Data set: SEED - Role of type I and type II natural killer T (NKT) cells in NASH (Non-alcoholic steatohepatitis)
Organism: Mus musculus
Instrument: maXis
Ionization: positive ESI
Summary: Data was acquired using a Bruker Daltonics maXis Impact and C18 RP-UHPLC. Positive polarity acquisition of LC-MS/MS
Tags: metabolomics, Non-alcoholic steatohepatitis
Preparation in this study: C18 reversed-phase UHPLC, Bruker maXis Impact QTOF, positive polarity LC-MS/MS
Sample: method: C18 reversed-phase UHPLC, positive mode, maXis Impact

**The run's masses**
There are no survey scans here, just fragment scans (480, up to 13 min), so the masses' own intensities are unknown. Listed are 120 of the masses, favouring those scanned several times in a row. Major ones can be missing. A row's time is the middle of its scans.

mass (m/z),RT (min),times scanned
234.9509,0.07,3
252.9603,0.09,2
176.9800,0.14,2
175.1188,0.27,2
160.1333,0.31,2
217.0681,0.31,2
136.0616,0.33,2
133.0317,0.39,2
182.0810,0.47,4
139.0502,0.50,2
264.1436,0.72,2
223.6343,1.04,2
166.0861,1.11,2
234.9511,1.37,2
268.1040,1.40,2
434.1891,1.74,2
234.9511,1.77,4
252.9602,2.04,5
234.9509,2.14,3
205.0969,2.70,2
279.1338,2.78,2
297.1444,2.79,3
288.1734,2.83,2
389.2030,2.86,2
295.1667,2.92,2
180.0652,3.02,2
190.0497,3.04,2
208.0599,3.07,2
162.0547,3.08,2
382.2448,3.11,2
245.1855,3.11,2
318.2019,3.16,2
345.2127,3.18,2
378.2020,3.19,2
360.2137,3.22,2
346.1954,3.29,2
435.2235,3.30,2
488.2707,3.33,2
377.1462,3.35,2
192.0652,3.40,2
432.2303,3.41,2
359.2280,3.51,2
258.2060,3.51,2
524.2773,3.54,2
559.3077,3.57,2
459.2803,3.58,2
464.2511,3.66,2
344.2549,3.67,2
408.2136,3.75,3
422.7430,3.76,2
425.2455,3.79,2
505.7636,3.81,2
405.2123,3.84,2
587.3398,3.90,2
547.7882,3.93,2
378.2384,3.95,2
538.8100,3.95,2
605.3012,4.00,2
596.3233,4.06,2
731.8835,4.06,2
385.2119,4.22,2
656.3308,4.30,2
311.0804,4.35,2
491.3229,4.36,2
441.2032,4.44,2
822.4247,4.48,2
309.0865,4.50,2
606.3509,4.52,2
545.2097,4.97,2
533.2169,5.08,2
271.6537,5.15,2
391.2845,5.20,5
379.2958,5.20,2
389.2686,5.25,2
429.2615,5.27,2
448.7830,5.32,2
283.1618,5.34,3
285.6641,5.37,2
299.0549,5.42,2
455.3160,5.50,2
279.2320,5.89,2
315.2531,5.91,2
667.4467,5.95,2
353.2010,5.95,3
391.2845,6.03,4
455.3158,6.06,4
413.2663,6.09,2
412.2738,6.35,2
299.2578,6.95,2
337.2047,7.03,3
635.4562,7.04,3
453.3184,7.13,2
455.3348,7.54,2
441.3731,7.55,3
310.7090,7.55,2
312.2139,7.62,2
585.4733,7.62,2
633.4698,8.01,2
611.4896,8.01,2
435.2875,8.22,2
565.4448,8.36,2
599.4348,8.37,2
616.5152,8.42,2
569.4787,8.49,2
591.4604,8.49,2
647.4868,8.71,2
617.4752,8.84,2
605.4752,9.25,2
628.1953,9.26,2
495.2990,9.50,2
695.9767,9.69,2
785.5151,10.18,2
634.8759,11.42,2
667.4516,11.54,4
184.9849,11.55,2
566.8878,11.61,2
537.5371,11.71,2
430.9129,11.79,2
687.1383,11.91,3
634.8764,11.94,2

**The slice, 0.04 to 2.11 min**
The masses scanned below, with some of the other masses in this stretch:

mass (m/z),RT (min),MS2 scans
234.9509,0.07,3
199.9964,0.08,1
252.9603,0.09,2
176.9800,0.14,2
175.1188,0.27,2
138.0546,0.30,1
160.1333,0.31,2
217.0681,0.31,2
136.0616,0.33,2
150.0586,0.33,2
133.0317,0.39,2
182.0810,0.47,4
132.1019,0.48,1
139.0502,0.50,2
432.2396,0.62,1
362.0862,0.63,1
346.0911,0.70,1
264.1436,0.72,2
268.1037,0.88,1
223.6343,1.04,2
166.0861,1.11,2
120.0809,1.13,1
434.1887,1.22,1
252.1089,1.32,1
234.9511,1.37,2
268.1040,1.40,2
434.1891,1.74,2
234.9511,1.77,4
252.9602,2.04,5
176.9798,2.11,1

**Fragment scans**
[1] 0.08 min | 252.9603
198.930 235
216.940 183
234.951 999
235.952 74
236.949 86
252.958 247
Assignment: Reads as inorganic or metal-containing ion.

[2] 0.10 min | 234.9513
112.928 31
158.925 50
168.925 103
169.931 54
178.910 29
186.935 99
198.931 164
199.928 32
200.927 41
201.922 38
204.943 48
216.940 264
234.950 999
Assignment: Reads as inorganic or metal-containing ion.

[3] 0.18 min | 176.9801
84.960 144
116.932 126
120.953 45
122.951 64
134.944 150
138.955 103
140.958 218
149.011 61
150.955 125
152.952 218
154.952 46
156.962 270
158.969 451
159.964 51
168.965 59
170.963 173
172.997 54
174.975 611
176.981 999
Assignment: Reads as inorganic or metal-containing ion.

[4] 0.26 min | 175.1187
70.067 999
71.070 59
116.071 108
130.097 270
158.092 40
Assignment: [M+H]+ of C6H14N4O2, probably Arginine, NC(N)=NCCCC(N)C(=O)O. Much of the strong signal is not assigned to this ion.

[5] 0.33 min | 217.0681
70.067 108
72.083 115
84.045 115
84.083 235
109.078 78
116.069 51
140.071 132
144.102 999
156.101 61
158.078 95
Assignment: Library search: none. No confident formula.

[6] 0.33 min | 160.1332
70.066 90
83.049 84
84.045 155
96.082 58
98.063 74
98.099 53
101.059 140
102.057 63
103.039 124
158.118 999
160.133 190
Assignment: The ion is C8H18NO2+.

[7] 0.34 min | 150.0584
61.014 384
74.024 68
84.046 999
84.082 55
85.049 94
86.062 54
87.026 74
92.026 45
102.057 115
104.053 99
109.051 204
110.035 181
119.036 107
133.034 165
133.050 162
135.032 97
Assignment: The ion is C5H12NO2S+. A better scan would help confirm this.

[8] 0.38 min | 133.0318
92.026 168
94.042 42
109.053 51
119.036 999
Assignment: Ion formula probably C5H9O2S+. This ion alone may not settle the call. Much of the strong signal is not assigned to this ion.

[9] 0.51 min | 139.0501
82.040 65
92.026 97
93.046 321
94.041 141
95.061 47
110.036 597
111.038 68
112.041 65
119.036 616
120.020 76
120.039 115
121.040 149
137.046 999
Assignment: [M+H]+ of C6H6N2O2, probably Urocanic acid, O=C(O)C=Cc1cnc[nH]1. Much of the strong signal is not assigned to this ion.

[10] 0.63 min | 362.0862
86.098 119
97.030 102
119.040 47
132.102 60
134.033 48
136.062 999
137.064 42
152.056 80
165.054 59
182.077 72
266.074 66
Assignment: C11H17N5O7P+; most likely C11H16N5O7P as [M+H]+. No structure assigned.
Peak formulas, by exact mass:
- m/z 132.102 C6H14NO2+
- m/z 136.062 C5H6N5+
Candidates for C11H16N5O7P [M+H]+, with the chance of each:
- COP(=O)(O)OCC1OC(n2cnc3c(N)ncnc32)C(O)C1O: 21%
- 2'-O-methyladenosine 5'-monophosphate, COC1C(O)C(COP(=O)(O)O)OC1n1cnc2c(N)ncnc21: 4%
- something else: 75%

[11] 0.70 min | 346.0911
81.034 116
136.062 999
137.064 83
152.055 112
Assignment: [M+H]+ of C11H16N5O6P; a weak lead is COP(=O)(O)OC1CC(n2cnc3c(N)ncnc32)OC1CO or something close to it.
Peak formulas, by exact mass:
- m/z 81.034 C5H5O+
- m/z 136.062 C5H6N5+
Candidates for C11H16N5O6P [M+H]+, with the chance of each:
- COP(=O)(O)OC1CC(n2cnc3c(N)ncnc32)OC1CO: 41%
- COP(=O)(O)OCC1OC(n2cnc3c(N)ncnc32)CC1O: 6%
- something else: 53%

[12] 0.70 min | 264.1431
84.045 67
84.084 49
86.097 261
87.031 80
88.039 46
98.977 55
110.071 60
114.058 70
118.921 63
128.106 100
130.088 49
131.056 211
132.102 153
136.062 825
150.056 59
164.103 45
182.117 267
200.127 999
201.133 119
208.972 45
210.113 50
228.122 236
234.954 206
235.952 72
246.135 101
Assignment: The ion is C11H22NO6+. A better scan would help confirm this.

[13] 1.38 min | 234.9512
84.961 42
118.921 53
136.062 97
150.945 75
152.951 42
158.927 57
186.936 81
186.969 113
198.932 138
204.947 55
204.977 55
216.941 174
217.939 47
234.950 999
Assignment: Reads as inorganic or metal-containing ion.

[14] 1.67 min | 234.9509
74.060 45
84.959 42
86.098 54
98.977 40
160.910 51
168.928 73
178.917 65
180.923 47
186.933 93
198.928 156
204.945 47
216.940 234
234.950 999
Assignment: Reads as inorganic or metal-containing ion.

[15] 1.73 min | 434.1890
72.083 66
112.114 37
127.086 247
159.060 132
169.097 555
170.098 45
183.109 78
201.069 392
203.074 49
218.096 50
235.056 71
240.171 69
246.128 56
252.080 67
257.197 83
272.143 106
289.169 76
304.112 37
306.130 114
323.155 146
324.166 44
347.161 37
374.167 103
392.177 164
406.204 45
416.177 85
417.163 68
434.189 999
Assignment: C17H32N5O4S2+; most likely C17H31N5O4S2 as [M+H]+. No structure assigned. A better scan would help confirm this.
Peak formulas, by exact mass:
- m/z 127.086 C6H11N2O+
- m/z 169.097 C8H13N2O2+
- m/z 183.109 C4H15N4O4+
- m/z 235.056 C8H15N2O2S2+ loss of C9H17N3O2
- m/z 240.171 C12H22N3O2+ loss of C5H10N2O2S2
- m/z 252.080 C11H14N3O2S+
- m/z 257.197 C12H25N4O2+ loss of C5H7NO2S2
- m/z 272.143 C12H22N3O2S+ loss of C5H10N2O2S
- m/z 289.169 C12H25N4O2S+ loss of C5H7NO2S
- m/z 306.130 C12H24N3O2S2+ loss of C5H8N2O2
- m/z 323.155 C12H27N4O2S2+ loss of C5H5NO2
- m/z 374.167 C15H28N5O2S2+ loss of C2H4O2
- m/z 392.177 C15H30N5O3S2+ loss of C2H2O
- m/z 416.177 C17H30N5O3S2+ loss of H2O
- m/z 417.163 C17H29N4O4S2+ loss of NH3
- m/z 434.189 precursor

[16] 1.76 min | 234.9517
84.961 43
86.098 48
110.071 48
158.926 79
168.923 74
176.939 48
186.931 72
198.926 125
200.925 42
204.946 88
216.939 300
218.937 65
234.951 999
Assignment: Reads as inorganic or metal-containing ion.

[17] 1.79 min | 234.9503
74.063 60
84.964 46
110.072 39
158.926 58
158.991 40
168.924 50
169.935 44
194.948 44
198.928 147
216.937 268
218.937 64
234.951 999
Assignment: Reads as inorganic or metal-containing ion. A better scan would help confirm this.

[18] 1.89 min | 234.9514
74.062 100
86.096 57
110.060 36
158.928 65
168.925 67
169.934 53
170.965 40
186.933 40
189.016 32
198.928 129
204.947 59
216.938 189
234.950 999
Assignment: Reads as inorganic or metal-containing ion.

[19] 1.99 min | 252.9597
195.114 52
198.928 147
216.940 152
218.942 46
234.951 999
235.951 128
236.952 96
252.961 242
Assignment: Reads as inorganic or metal-containing ion.

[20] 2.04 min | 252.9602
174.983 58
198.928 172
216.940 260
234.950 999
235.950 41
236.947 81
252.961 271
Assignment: Reads as inorganic or metal-containing ion.

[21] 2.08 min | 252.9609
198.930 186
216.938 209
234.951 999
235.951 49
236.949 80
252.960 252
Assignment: Reads as inorganic or metal-containing ion.

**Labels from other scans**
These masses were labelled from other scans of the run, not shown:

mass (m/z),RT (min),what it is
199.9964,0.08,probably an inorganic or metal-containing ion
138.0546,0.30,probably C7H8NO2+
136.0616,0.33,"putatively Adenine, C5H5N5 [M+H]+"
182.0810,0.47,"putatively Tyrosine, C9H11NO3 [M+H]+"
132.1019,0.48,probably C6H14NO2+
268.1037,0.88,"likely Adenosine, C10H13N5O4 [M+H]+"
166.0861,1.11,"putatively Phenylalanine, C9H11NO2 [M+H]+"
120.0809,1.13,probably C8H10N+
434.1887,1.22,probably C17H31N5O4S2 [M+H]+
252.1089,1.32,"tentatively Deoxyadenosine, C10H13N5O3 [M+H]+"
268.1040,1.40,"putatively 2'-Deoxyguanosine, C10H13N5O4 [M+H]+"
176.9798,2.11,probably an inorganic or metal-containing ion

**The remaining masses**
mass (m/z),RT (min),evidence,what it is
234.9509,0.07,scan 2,probably an inorganic or metal-containing ion
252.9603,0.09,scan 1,probably an inorganic or metal-containing ion
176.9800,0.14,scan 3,probably an inorganic or metal-containing ion
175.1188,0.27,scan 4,"likely Arginine, C6H14N4O2 [M+H]+ (the spectrum may be mixed)"
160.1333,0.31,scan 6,probably C8H18NO2+
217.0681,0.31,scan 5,unknown
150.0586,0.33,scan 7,probably C5H12NO2S+
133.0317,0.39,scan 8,tentatively C5H9O2S+ (the spectrum may be mixed)
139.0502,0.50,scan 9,"likely Urocanic acid, C6H6N2O2 [M+H]+ (the spectrum may be mixed)"
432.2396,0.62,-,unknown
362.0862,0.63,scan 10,probably C11H16N5O7P [M+H]+
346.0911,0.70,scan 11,"tentatively COP(=O)(O)OC1CC(n2cnc3c(N)ncnc32)OC1CO or an isomer, C11H16N5O6P [M+H]+"
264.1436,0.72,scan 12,probably C11H22NO6+
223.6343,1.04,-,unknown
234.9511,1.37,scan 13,probably an inorganic or metal-containing ion
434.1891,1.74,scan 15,probably C17H31N5O4S2 [M+H]+
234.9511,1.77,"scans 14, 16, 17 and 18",probably an inorganic or metal-containing ion
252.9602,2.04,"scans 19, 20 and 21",probably an inorganic or metal-containing ion